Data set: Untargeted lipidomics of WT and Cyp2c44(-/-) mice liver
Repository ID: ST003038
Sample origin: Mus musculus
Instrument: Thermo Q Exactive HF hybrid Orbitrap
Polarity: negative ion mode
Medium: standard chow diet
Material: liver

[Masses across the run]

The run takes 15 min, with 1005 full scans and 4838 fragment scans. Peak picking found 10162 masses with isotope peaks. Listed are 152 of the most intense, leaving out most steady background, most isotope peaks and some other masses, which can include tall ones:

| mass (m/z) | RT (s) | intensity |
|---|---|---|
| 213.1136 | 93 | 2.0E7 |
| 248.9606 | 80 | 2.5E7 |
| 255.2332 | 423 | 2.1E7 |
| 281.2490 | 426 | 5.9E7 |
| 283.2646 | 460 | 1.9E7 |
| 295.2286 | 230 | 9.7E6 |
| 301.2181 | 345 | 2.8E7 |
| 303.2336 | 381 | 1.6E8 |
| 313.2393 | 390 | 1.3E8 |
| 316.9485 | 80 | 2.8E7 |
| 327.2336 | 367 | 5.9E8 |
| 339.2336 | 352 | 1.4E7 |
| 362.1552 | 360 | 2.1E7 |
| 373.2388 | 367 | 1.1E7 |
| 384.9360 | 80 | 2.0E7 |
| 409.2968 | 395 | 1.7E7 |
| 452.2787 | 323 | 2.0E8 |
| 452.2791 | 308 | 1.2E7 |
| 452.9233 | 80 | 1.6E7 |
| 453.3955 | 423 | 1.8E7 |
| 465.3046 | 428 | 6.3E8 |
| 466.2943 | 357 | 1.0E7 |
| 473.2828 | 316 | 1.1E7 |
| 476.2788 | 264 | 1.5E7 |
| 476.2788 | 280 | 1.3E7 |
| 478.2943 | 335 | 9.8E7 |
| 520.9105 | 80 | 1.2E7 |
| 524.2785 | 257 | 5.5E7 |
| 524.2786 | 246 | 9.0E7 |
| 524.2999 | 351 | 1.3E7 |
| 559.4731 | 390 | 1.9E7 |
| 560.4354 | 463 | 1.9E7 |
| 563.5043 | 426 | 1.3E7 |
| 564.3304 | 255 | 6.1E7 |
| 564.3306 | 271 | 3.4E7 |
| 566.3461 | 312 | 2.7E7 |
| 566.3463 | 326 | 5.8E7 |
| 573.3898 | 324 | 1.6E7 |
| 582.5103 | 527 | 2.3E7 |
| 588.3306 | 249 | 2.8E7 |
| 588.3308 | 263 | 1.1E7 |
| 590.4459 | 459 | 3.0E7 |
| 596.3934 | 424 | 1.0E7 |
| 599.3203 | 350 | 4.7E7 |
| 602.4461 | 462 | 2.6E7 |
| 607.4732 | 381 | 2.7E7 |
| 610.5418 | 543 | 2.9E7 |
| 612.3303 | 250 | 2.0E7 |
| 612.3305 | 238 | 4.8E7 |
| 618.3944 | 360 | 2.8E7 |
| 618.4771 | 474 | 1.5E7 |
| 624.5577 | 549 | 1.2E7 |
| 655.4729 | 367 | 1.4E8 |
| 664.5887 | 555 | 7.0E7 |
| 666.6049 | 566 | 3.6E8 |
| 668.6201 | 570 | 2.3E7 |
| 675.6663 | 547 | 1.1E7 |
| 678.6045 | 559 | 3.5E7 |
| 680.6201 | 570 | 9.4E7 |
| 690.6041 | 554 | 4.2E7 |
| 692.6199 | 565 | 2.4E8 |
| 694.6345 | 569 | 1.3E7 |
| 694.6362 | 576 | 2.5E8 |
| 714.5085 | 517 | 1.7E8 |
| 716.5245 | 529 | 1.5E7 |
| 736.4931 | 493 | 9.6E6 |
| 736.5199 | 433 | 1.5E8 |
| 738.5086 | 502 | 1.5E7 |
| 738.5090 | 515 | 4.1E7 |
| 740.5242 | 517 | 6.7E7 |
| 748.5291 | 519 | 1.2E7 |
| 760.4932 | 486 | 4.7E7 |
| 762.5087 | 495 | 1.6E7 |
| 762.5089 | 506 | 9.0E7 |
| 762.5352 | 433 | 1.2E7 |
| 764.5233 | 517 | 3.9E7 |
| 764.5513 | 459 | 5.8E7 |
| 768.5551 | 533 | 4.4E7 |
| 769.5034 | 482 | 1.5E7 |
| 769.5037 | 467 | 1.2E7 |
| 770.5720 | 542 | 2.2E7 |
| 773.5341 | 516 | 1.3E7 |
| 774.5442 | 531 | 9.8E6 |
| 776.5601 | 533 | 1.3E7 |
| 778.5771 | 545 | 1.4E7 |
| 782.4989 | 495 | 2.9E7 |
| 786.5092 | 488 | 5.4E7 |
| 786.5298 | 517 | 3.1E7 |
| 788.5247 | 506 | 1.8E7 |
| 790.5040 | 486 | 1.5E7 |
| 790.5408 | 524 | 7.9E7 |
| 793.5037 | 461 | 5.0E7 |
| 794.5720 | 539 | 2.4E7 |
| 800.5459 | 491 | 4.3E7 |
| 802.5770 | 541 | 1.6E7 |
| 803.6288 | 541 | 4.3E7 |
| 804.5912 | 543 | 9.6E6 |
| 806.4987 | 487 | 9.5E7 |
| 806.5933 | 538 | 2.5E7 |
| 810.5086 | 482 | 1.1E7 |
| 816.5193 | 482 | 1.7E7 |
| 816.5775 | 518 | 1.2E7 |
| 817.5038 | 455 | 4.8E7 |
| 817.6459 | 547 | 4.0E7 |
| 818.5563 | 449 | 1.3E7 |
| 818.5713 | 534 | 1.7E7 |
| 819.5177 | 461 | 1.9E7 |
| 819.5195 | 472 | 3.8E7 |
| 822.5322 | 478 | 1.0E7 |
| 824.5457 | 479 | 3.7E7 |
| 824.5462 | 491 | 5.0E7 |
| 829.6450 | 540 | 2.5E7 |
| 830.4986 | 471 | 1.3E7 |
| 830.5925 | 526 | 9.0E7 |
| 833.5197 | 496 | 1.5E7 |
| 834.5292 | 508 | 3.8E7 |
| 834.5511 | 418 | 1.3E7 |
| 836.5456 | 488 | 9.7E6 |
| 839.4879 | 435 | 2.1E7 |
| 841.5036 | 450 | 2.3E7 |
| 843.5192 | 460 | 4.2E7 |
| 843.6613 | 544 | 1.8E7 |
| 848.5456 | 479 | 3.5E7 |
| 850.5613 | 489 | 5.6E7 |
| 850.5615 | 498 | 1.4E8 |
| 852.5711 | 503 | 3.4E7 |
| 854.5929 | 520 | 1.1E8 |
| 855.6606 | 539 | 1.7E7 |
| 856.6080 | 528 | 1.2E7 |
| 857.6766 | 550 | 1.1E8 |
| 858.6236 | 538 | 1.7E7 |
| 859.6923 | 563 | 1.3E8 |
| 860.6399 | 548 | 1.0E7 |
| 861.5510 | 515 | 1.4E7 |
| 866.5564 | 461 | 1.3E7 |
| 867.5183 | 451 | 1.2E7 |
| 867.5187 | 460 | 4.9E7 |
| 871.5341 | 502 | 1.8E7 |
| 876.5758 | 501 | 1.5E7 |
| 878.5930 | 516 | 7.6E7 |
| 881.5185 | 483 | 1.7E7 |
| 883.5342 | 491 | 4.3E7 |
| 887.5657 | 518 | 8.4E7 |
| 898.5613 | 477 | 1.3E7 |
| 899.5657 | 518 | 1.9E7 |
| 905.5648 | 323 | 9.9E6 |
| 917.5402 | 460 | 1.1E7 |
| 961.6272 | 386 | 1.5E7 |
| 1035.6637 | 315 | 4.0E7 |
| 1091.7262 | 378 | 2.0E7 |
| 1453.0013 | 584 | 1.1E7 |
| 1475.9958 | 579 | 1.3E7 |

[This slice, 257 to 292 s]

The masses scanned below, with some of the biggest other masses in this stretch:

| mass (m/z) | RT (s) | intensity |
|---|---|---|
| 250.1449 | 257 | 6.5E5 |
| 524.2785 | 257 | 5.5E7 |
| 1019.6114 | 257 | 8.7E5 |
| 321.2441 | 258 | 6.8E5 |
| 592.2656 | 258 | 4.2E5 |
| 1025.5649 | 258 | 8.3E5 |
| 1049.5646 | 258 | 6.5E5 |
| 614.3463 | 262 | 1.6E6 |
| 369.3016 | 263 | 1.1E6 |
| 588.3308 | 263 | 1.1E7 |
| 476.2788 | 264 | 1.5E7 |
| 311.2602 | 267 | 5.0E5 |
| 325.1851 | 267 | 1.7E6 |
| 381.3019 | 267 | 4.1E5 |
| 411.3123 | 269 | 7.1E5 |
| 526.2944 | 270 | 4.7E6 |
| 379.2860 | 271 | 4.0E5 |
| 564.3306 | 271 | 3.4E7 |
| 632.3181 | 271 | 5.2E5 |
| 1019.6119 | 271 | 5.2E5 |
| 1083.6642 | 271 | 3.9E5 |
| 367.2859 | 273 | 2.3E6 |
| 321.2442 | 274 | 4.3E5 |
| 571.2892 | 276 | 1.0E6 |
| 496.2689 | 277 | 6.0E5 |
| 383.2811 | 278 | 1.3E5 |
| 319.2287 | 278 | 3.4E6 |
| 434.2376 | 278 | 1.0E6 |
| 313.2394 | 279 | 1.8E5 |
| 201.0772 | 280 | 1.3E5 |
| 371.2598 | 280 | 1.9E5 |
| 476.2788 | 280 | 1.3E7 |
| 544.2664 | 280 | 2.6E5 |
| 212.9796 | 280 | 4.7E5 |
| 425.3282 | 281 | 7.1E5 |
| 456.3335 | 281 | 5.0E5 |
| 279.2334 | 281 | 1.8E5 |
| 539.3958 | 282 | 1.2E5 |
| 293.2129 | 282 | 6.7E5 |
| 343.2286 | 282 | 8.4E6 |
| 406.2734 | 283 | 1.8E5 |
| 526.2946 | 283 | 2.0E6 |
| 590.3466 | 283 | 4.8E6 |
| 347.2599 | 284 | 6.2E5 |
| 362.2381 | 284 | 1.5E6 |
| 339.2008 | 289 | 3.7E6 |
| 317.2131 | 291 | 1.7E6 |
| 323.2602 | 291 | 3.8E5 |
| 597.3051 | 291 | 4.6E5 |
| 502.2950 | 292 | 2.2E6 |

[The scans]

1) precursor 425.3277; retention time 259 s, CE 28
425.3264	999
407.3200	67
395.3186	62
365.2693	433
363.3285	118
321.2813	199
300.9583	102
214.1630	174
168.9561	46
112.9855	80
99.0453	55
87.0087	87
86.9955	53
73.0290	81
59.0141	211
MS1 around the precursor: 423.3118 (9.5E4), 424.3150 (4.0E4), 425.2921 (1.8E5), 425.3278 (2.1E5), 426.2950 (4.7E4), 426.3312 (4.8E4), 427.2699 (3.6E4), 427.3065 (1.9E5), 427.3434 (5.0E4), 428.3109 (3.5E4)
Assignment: Ion formula probably C25H45O5-. Estimated probability 0.89.
Peak assignments:
  425.3264 C25H45O5- (precursor)
  395.3186 C24H43O4- (loss of CH2O)
  365.2693 C22H37O4- (loss of C3H8O)
  363.3285 C24H43O2- (loss of CH2O3)
  321.2813 C21H37O2-
  99.0453 C5H7O2-
  87.0087 C3H3O3-
  73.0290 C3H5O2-
  59.0141 C2H3O2-

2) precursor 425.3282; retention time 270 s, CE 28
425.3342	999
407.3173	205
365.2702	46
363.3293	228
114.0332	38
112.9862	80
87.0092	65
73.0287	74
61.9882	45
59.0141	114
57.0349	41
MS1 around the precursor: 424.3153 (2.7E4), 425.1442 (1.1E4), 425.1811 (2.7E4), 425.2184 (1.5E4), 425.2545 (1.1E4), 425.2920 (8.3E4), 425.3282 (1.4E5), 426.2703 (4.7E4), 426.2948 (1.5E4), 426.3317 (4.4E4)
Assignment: Losses from the precursor: H2O to 407.3173. Small ions: 87.0092 C3H3O3-, 59.0141 C2H3O2-, 57.0349 C3H5O-. The spectrum may be mixed.

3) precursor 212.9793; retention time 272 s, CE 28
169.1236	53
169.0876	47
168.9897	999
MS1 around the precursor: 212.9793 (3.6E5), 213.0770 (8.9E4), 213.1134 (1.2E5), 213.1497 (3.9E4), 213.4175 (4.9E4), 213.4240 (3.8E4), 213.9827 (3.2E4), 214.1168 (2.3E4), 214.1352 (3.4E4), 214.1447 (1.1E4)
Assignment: Likely PFBA, O=C(O)C(F)(F)C(F)(F)C(F)(F)F or a close isomer (C4HF7O2, [M-H]-). Estimated probability 0.85. Likely class: Alkyl halides.
Structure candidates for C4HF7O2 [M-H]-, most likely first:
  PFBA, O=C(O)C(F)(F)C(F)(F)C(F)(F)F: 0.49
  none of these: 0.51
Peak assignments:
  168.9897 C3F7- (loss of CO2)

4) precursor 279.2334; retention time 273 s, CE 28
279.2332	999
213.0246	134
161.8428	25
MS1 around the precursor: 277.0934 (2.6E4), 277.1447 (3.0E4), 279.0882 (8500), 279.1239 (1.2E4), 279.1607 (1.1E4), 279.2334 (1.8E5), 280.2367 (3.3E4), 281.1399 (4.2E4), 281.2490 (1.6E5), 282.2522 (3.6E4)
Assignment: Ion formula probably C18H31O2-. This scan alone may not settle the call.

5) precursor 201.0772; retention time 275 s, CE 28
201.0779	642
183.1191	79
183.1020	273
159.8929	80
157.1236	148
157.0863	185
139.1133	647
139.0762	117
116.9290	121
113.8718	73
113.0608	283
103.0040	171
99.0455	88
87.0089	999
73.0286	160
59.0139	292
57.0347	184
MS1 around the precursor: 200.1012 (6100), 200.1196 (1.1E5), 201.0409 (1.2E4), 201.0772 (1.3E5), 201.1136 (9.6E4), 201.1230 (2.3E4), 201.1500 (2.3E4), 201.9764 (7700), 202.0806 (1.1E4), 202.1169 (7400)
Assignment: Ion formula probably C9H13O5-. This scan alone may not settle the call. Estimated probability 0.83. The spectrum may be mixed.
Peak assignments:
  201.0779 C9H13O5- (precursor)
  157.0863 C8H13O3- (loss of CO2)
  139.0762 C8H11O2- (loss of CH2O3)
  113.0608 C6H9O2- (loss of C3H4O3)
  103.0040 C3H3O4- (loss of C6H10O)
  99.0455 C5H7O2-
  87.0089 C3H3O3-
  59.0139 C2H3O2-
  57.0347 C3H5O-

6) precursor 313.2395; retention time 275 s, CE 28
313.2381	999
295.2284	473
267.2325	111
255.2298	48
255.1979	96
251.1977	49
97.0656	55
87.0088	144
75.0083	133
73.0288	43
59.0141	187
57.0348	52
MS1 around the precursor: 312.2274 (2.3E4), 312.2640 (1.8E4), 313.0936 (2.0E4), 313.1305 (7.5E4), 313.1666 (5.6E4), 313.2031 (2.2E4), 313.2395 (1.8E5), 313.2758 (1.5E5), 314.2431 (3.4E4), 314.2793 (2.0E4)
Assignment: Ion formula probably C18H33O4-. Estimated probability 0.83. The spectrum may be mixed.
Peak assignments:
  313.2381 C18H33O4- (precursor)
  295.2284 C18H31O3- (loss of H2O)
  267.2325 C17H31O2- (loss of CH2O2)
  255.1979 C15H27O3- (loss of C3H6O)
  97.0656 C6H9O-
  87.0088 C3H3O3-
  75.0083 C2H3O3-
  73.0288 C3H5O2-
  59.0141 C2H3O2-
  57.0348 C3H5O-

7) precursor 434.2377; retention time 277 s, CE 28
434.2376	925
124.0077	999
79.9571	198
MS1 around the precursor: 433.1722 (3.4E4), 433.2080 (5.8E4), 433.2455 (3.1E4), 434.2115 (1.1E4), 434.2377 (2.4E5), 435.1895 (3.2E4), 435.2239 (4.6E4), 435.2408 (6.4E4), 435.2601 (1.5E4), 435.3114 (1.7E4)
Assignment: Ion formula probably C24H36NO4S-. Estimated probability 0.67.
Peak assignments:
  434.2376 C24H36NO4S- (precursor)
  124.0077 C2H6NO3S-

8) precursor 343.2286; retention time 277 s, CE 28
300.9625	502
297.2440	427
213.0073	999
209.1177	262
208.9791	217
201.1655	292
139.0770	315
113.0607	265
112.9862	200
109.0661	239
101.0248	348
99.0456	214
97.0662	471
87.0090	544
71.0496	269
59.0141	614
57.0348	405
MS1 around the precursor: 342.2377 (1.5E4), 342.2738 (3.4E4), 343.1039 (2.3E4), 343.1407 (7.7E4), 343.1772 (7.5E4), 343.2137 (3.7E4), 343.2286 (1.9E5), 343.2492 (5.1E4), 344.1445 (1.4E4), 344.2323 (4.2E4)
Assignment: Small ions: 139.0770 C8H11O2-, 113.0607 C6H9O2-, 109.0661 C7H9O-, 101.0248 C4H5O3-, 99.0456 C5H7O2-, 97.0662 C6H9O-, 87.0090 C3H3O3-, 59.0141 C2H3O2-, 57.0348 C3H5O-. The spectrum may be mixed.

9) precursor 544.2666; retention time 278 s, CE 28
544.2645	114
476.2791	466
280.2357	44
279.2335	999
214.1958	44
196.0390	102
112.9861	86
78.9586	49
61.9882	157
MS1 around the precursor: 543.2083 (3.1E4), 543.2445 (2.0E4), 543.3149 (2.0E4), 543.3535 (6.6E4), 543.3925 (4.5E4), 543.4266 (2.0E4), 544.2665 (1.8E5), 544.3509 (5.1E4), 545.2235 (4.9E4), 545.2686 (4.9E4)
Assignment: The ion is C24H44NNaO9P-. Estimated probability 0.94. Likely class: Glycerophospholipids. Another ion of the same compound would help confirm this.
Peak assignments:
  544.2645 C24H44NNaO9P- (precursor)
  476.2791 C23H43NO7P- (loss of CHNaO2)
  279.2335 C18H31O2-
  112.9861 C2H2NaO4-
  78.9586 O3P-

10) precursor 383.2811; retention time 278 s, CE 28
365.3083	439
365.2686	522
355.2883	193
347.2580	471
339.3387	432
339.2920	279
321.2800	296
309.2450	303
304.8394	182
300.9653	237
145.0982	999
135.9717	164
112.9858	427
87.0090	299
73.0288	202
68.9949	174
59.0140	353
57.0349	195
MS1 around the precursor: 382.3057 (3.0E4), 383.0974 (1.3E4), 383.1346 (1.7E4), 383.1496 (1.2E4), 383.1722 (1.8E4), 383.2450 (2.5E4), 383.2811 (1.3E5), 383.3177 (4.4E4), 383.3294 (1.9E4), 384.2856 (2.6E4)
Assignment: Small ions: 145.0982 C6H13N2O2-, 87.0090 C3H3O3-, 59.0140 C2H3O2-, 57.0349 C3H5O-. The spectrum may be mixed.

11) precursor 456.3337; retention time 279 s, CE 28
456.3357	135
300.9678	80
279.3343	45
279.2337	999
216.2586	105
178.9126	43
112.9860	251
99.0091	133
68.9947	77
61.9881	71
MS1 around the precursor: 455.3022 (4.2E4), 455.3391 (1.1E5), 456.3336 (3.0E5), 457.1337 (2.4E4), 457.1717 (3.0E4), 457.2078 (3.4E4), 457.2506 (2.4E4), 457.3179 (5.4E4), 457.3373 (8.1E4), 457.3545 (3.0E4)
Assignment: Candidate ion formulas, none certain: C25H46NO6- 0.68. Assuming C25H46NO6-: fragment formulas: 279.2337 C18H31O2-, 99.0091 C4H3O3-.

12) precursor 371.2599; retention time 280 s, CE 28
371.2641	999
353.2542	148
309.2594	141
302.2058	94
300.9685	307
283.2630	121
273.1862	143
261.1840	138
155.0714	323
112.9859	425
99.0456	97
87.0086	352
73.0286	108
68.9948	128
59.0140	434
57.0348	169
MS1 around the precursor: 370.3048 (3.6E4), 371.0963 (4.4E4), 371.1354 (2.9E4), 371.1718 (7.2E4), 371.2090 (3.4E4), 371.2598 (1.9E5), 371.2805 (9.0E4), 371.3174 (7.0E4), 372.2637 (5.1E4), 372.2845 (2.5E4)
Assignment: Small ions: 155.0714 C8H11O3-, 99.0456 C5H7O2-, 87.0086 C3H3O3-, 59.0140 C2H3O2-, 57.0348 C3H5O-. The spectrum may be mixed.

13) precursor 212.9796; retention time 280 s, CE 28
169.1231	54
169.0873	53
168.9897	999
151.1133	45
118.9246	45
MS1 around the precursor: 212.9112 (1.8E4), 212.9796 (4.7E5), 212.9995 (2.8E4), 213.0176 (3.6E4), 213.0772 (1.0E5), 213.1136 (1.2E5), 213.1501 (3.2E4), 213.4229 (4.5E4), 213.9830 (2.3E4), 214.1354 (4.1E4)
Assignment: Likely PFBA, O=C(O)C(F)(F)C(F)(F)C(F)(F)F or a close isomer (C4HF7O2, [M-H]-). Estimated probability 0.85. Likely class: Alkyl halides.
Structure candidates for C4HF7O2 [M-H]-, most likely first:
  PFBA, O=C(O)C(F)(F)C(F)(F)C(F)(F)F: 0.49
  none of these: 0.51
Peak assignments:
  168.9897 C3F7- (loss of CO2)

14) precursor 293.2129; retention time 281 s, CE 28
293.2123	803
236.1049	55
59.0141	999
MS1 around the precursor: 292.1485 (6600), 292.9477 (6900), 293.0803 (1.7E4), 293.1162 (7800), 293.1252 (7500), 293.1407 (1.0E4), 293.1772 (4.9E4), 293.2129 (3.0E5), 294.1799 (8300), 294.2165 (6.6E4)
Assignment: Ion C18H29O3-, likely [M-H]- of C18H30O3; structure open. Estimated probability 0.84.
Peak assignments:
  293.2123 C18H29O3- (precursor)
  59.0141 C2H3O2-

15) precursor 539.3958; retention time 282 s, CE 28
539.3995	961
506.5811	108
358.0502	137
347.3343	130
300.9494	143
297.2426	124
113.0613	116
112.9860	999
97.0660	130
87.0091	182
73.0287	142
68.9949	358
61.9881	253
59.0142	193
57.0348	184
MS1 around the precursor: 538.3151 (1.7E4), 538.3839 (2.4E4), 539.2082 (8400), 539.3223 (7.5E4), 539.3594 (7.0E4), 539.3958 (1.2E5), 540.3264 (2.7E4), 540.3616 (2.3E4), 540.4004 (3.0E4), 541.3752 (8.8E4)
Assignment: Small ions: 113.0613 C6H9O2-, 97.0660 C6H9O-, 87.0091 C3H3O3-, 59.0142 C2H3O2-, 57.0348 C3H5O-. The spectrum may be mixed.

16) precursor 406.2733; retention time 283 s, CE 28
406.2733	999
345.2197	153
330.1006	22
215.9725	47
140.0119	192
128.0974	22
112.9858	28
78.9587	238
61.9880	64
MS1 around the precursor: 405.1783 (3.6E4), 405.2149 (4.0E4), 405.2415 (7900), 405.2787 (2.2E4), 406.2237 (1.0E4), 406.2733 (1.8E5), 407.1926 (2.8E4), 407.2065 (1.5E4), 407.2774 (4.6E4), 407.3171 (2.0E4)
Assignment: Ion formula probably C20H41NO5P-. Estimated probability 0.89. Likely class: Organic phosphoric acids and derivatives.
Peak assignments:
  406.2733 C20H41NO5P- (precursor)
  345.2197 C18H34O4P- (loss of C2H7NO)
  140.0119 C2H7NO4P-
  78.9587 O3P-

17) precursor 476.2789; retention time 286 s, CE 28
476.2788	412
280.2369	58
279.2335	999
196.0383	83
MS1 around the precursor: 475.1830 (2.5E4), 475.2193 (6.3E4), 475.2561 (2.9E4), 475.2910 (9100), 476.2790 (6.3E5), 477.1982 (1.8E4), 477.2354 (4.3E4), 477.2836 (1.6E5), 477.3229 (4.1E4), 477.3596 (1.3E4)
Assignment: [M-H]- of LPE 18:2, C23H44NO7P (rule-based lipid annotation).
Peak assignments:
  476.2788 C23H43NO7P- (precursor)
  279.2335 C18H31O2-
  196.0383 C5H11NO5P-

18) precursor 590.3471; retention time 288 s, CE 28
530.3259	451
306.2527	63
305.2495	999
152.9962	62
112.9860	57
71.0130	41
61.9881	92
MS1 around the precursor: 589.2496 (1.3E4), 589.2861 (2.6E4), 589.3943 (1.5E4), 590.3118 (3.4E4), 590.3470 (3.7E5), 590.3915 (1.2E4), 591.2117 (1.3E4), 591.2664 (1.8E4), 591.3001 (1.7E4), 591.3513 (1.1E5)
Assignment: Level 3: LPC 20:3 | C28H52NO7P | [M+HCOO]-.
Peak assignments:
  530.3259 C27H49NO7P- (loss of C2H4O2)
  305.2495 C20H33O2-
  152.9962 C3H6O5P-
  71.0130 C3H3O2-

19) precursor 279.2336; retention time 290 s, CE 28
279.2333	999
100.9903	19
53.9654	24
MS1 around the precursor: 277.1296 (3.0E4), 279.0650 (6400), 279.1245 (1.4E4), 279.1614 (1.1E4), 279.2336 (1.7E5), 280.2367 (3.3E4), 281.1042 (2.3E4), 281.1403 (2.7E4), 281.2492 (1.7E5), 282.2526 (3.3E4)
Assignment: Ion formula probably C18H31O2-. This scan alone may not settle the call.

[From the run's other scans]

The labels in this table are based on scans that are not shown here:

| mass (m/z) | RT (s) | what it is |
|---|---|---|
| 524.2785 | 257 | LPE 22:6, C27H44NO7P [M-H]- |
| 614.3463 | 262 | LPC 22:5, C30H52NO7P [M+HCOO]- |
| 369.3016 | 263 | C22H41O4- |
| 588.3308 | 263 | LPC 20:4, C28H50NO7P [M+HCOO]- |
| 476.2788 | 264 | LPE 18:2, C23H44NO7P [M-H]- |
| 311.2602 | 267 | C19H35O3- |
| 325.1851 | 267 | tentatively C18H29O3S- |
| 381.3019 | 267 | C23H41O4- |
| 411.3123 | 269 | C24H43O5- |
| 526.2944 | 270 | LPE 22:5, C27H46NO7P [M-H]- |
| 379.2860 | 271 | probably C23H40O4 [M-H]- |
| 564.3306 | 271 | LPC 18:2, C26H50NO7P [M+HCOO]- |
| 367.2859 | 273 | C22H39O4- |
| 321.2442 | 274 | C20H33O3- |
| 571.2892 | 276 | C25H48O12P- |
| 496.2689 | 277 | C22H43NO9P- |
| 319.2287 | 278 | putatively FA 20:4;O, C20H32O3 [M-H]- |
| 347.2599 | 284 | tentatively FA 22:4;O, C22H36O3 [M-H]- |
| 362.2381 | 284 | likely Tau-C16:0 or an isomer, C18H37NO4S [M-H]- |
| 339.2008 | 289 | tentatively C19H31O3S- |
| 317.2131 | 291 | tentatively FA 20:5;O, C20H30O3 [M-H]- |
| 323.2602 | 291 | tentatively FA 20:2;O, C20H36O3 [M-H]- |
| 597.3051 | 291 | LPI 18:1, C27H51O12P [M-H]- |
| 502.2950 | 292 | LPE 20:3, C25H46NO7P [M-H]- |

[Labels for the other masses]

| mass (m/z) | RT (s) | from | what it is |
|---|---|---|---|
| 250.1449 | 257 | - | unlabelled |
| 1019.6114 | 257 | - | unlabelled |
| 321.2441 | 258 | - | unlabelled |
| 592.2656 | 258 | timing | probably [M-H+HCOONa]- of the molecule that gives 524.2785 (LPE 22:6) |
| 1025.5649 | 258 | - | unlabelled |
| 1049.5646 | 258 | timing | probably [2M-H]- of the molecule that gives 524.2785 (LPE 22:6) |
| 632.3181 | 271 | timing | probably [M+HCOO+HCOONa]- of the molecule that gives 564.3306 (LPC 18:2) |
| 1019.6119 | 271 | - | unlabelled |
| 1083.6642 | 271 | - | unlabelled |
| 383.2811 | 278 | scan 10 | unlabelled |
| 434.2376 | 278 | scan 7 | tentatively C24H36NO4S- |
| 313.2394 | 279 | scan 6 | tentatively C18H33O4- (the spectrum may be mixed) |
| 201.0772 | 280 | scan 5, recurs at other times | tentatively C9H13O5- (the spectrum may be mixed) (perhaps background, or a peak's tail) |
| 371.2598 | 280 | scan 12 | unlabelled |
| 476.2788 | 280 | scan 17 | LPE 18:2, C23H44NO7P [M-H]- |
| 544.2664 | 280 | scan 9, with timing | probably [M-H+HCOONa]- of the molecule that gives 476.2788 (LPE 18:2) |
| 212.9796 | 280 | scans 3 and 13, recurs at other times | likely PFBA or an isomer, C4HF7O2 [M-H]-, usually a lab contaminant (perhaps background, or a peak's tail) |
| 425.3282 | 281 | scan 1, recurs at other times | tentatively C25H45O5- (perhaps background, or a peak's tail) |
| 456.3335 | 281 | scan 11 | unlabelled |
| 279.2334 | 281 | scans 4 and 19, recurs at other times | tentatively C18H31O2- (perhaps background, or a peak's tail) |
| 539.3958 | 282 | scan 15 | unlabelled |
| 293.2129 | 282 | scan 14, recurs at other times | probably C18H30O3 [M-H]- (perhaps background, or a peak's tail) |
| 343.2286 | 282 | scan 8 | unlabelled |
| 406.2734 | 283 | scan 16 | tentatively C20H41NO5P- |
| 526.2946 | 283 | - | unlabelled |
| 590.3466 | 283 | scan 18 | LPC 20:3, C28H52NO7P [M+HCOO]- |

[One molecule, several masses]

- At 257 s, 3 masses probably come from one molecule, LPE 22:6 (C27H44NO7P): 524.2785 [M-H]-, 592.2656 [M-H+HCOONa]- and 1049.5646 [2M-H]-.
- At 271 s, 2 masses probably come from one molecule, LPC 18:2 (C26H50NO7P): 564.3306 [M+HCOO]- and 632.3181 [M+HCOO+HCOONa]-.
- At 280 s, 2 masses probably come from one molecule, LPE 18:2 (C23H44NO7P): 476.2788 [M-H]- and 544.2664 [M-H+HCOONa]-.